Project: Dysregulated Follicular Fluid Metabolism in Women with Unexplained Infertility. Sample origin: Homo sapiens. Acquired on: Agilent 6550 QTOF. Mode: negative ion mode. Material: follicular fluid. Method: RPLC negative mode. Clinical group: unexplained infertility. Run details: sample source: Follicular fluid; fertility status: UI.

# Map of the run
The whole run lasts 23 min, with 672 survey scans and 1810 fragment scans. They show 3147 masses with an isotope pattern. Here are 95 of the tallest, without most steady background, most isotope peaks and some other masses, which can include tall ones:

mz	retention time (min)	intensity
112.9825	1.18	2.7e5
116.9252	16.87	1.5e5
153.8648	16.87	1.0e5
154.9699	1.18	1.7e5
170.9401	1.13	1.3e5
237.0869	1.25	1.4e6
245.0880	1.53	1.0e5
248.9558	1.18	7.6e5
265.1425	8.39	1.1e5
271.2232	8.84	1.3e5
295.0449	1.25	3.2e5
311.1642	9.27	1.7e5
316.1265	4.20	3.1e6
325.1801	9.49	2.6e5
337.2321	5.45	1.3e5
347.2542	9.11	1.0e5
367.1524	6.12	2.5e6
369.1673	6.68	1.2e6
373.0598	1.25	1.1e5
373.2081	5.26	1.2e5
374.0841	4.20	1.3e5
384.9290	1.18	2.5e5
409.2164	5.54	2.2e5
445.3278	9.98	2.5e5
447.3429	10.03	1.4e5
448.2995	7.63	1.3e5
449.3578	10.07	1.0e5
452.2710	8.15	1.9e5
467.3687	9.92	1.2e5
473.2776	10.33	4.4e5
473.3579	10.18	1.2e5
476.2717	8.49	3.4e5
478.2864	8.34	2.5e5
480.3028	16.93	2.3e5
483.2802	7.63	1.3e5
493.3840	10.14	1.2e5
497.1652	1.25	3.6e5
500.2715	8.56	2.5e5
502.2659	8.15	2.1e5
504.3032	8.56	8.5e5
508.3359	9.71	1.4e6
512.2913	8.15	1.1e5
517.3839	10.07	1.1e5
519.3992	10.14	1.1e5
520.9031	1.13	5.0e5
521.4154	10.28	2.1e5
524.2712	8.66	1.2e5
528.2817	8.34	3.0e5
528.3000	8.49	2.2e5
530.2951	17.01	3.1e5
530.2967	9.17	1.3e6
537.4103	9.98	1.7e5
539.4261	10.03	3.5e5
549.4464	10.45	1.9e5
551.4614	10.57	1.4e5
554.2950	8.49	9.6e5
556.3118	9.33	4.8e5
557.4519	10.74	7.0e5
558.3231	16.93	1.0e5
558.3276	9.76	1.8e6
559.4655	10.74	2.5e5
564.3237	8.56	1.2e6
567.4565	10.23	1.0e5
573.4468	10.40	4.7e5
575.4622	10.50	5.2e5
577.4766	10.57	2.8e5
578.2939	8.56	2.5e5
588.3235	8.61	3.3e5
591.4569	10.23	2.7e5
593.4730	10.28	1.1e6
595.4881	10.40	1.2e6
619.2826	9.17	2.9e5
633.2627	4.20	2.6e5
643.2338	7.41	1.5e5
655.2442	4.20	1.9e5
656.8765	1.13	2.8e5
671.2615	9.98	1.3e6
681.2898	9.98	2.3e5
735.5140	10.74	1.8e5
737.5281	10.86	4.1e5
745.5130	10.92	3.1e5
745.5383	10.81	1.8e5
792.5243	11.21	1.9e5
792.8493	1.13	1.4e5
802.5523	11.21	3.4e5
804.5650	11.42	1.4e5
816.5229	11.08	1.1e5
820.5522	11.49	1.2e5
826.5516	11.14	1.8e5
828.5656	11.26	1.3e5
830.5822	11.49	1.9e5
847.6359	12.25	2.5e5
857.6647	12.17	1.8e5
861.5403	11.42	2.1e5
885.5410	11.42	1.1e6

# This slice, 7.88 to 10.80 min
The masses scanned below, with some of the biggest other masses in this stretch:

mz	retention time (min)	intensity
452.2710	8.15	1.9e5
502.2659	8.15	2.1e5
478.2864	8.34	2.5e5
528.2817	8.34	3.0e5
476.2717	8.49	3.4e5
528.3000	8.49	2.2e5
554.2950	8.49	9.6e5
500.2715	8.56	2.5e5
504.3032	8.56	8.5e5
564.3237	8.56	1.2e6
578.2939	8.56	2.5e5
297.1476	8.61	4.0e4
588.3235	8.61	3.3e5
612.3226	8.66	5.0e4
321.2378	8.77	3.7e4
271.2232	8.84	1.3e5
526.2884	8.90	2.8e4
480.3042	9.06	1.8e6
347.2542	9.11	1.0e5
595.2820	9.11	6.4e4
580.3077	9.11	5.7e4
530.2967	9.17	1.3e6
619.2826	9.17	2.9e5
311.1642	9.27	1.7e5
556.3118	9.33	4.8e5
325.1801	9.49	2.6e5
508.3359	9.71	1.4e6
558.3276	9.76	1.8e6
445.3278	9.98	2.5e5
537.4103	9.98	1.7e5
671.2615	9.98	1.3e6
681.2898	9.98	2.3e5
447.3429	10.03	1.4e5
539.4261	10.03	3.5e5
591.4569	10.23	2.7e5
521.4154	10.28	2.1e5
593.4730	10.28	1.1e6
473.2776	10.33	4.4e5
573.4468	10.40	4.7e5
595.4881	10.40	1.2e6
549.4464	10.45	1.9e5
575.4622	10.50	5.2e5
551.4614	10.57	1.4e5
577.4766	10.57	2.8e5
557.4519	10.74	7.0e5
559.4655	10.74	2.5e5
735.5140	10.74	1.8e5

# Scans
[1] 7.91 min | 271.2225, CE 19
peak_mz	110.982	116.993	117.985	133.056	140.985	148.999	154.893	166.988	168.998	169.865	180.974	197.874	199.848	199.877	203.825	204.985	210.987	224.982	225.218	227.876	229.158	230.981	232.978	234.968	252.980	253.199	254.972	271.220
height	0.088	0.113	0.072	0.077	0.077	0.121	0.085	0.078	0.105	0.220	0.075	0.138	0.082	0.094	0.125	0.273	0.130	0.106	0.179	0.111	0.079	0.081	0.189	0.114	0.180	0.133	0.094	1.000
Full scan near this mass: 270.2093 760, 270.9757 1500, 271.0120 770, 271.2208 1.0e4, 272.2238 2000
Mass differences fit CH2O2 to 225.218. No confident formula. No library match.

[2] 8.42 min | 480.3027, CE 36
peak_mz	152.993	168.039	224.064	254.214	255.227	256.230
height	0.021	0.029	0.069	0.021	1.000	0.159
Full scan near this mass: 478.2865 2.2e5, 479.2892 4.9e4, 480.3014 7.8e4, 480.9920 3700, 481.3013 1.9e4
Best ion formula, uncertain: C23H47NO7P-.

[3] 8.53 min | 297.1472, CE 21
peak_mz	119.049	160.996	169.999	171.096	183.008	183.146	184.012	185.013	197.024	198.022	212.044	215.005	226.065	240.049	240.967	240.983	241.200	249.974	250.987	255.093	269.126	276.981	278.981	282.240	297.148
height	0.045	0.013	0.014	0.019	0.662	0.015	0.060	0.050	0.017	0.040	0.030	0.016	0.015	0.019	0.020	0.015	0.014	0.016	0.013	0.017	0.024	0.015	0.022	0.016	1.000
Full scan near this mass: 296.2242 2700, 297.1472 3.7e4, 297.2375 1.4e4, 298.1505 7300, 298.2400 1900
Best ion formula, uncertain: C19H21O3-. A better scan would help confirm this. Confidence 0.81.
Fragment ions:
  119.049 C8H7O- (C11H14O2 lost)
  297.148 precursor

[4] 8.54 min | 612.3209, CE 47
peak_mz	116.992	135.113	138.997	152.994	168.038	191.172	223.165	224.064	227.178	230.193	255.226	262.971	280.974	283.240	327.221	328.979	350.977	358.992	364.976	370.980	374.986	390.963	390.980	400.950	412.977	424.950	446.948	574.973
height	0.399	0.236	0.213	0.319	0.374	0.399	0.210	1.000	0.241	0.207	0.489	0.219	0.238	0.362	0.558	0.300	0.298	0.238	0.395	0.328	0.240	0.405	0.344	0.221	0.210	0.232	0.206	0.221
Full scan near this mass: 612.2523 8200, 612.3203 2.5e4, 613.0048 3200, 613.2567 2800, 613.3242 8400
No confident formula. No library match.

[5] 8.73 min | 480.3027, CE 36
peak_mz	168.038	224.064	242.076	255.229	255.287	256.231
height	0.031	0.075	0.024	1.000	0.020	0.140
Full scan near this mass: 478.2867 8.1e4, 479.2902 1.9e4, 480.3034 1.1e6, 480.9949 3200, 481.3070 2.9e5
Best ion formula, uncertain: C23H47NO7P-. Much of the strong signal is not assigned to this ion.

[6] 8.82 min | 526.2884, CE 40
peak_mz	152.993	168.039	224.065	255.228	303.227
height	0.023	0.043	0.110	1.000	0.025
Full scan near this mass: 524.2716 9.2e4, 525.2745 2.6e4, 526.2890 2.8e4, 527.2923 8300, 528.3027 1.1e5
Ion formula C25H46NNaO7P-; adduct and structure open. Another ion of the same compound would help confirm this. Much of the strong signal is not assigned to this ion.

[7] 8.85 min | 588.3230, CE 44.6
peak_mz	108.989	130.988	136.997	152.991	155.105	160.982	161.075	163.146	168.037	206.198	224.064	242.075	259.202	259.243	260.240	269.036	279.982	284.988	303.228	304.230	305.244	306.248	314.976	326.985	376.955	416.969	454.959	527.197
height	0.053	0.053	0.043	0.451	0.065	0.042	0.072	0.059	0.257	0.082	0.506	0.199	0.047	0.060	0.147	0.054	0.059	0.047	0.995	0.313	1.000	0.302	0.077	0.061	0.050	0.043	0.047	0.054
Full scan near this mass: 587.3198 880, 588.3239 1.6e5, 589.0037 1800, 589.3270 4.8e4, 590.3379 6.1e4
Best ion formula, uncertain: C27H52NNaO9P-. Another ion of the same compound would help confirm this. Confidence 0.77.
Fragment ions:
  136.997 CH7NaO4P-
  152.991 CH7NaO5P-
  155.105 C7H16NaO2-
  224.064 C5H16NNaO5P-
  259.202 C16H28NaO-
  279.982 C5H8NNaO9P-
  303.228 C18H32NaO2-
  305.244 C18H34NaO2-

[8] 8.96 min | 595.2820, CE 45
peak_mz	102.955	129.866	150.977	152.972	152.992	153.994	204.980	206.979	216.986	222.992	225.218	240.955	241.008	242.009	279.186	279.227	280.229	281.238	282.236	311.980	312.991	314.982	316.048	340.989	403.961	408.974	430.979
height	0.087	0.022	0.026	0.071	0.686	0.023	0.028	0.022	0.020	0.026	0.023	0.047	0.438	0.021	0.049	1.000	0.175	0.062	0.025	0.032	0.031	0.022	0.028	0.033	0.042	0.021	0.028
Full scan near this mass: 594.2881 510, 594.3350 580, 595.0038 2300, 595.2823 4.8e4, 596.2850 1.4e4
Ion formula C27H48O12P-; adduct and structure open.

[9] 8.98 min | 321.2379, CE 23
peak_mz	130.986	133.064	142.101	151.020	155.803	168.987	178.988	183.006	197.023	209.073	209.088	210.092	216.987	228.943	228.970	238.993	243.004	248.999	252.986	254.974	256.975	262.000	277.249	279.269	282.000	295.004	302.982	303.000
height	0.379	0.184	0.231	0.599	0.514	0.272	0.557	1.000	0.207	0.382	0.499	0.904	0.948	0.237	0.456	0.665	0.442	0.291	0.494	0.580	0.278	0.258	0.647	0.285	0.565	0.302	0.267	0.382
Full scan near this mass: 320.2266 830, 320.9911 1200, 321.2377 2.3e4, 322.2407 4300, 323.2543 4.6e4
Mass differences fit CO2 to 277.249. No confident formula. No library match.

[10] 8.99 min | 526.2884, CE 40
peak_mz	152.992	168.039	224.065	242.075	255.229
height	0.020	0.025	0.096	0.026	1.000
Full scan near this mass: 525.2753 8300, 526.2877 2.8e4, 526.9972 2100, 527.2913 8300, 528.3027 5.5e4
Ion formula C25H46NNaO7P-; adduct and structure open. Another ion of the same compound would help confirm this. Much of the strong signal is not assigned to this ion.

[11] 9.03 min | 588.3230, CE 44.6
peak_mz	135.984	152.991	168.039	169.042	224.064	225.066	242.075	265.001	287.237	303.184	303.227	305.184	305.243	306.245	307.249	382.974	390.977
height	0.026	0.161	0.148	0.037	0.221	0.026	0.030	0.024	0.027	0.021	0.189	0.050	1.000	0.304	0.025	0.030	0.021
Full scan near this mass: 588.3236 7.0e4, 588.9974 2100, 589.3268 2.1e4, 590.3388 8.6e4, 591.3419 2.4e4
Best ion formula, uncertain: C27H52NNaO9P-. Another ion of the same compound would help confirm this. Confidence 0.82.
Fragment ions:
  152.991 CH7NaO5P-
  224.064 C5H16NNaO5P-
  303.227 C18H32NaO2-
  305.184 C13H31NaO4P-
  305.243 C18H34NaO2-

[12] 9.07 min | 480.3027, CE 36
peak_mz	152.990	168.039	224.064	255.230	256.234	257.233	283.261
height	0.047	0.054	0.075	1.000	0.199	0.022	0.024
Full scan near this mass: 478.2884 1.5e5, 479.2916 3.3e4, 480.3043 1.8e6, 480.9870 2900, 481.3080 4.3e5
C23H47NO7P-; most likely C23H48NO7P as [M-H]-. No structure assigned. Confidence 0.83.
Fragment ions:
  255.230 C16H31O2-
Structure candidates for C23H48NO7P [M-H]-, most likely first:
  CCCCCCCCCCCCCCCC(=O)OCC(O)COP(=O)(O)OCCN(C)C: 26%
  CCCCCCCCCCCCCCCC(=O)OC(COCC)COP(=O)(O)OCCN: 5%
  none of these: 69%

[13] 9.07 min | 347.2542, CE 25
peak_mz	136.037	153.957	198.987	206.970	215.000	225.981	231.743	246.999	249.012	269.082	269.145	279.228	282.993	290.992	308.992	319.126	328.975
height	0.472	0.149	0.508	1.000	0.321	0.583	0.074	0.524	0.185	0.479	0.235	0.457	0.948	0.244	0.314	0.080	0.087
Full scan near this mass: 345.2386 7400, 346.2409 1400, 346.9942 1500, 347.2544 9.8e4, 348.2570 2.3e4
Best ion formula, uncertain: C22H35O3-. A better scan would help confirm this. Much of the strong signal is not assigned to this ion.

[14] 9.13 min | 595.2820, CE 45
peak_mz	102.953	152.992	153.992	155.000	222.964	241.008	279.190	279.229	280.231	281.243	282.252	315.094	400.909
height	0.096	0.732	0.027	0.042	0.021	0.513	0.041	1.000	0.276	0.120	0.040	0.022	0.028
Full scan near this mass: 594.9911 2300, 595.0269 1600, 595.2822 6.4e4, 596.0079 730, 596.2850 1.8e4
Fragments are those of a lysophosphatidylinositol. Mass fits LPI 18:2, C27H49O12P, as [M-H]-. The chain is known only by its carbons and double bonds.

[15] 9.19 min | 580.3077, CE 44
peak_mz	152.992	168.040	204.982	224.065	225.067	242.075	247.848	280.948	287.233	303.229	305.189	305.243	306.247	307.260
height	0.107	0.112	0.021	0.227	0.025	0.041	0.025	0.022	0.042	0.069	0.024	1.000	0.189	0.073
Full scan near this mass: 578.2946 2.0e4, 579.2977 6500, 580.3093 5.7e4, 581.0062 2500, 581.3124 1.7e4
No confident formula. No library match.

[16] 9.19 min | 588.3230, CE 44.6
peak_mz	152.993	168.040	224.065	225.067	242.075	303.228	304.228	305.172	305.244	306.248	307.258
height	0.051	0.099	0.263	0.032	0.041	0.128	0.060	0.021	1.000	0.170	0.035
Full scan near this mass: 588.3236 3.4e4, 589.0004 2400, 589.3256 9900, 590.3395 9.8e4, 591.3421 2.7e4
Best ion formula, uncertain: C27H52NNaO9P-. Another ion of the same compound would help confirm this. Confidence 0.83.
Fragment ions:
  152.993 CH7NaO5P-
  224.065 C5H16NNaO5P-
  303.228 C18H32NaO2-
  305.244 C18H34NaO2-

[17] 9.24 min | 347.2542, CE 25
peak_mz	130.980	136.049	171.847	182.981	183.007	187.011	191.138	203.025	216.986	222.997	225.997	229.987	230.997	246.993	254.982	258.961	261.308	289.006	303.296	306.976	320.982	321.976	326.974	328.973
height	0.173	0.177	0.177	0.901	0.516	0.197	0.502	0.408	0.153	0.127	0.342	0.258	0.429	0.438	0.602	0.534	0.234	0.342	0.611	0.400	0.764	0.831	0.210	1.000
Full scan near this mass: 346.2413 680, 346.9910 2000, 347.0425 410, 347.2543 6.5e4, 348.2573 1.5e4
Best ion formula, uncertain: C22H35O3-. A better scan would help confirm this. Much of the strong signal is not assigned to this ion.

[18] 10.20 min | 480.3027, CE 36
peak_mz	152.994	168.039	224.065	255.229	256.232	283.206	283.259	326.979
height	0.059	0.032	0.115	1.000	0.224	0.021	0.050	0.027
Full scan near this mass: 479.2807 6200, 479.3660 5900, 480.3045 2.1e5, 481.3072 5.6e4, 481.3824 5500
Best ion formula, uncertain: C23H47NO7P-. Much of the strong signal is not assigned to this ion.

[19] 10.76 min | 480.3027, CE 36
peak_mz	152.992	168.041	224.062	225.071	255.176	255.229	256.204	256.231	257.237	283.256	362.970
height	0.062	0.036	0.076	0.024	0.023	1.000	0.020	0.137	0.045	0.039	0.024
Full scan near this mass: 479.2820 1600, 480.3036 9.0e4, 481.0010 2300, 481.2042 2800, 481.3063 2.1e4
Best ion formula, uncertain: C23H47NO7P-. Much of the strong signal is not assigned to this ion.

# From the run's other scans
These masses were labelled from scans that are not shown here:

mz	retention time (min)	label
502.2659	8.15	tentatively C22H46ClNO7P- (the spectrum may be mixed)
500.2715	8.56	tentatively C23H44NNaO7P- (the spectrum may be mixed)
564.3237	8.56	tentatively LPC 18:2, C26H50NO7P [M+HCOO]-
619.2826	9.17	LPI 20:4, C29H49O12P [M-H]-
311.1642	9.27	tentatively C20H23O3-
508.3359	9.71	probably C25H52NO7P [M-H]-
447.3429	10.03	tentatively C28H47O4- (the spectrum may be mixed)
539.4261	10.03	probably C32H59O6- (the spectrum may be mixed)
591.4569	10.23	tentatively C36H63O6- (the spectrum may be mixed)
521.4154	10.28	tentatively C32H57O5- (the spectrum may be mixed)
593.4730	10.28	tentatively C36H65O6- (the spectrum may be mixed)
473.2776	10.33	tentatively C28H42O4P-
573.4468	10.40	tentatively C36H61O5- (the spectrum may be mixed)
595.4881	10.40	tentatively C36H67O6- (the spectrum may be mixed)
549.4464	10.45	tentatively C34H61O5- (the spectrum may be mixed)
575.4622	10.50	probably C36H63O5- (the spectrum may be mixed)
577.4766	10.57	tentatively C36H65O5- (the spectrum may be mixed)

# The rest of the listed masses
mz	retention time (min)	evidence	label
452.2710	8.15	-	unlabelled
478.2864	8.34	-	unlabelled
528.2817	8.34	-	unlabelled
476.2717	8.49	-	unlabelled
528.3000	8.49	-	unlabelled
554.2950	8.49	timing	probably [M+Cl]- of the molecule that gives 564.3237 (tentatively LPC 18:2)
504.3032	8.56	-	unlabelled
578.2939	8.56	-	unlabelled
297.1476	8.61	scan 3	tentatively C19H21O3-
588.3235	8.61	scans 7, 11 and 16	tentatively C27H52NNaO9P-
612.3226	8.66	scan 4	unlabelled
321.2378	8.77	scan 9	unlabelled
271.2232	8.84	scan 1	unlabelled
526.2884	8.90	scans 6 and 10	probably C25H46NNaO7P- (the spectrum may be mixed)
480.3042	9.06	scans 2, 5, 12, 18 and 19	probably C23H48NO7P [M-H]-
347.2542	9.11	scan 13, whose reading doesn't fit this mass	unlabelled
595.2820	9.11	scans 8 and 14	LPI 18:2, C27H49O12P [M-H]-
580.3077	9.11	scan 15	unlabelled
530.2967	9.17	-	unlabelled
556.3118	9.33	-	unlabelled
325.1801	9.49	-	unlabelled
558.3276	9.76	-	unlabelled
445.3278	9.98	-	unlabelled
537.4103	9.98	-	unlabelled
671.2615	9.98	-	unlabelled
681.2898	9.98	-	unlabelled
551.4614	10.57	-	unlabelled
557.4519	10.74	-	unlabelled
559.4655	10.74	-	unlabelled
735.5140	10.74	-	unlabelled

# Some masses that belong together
- At 8.56 min, 2 masses probably come from one molecule, tentatively LPC 18:2 (C26H50NO7P): 564.3237 [M+HCOO]- and 554.2950 [M+Cl]-.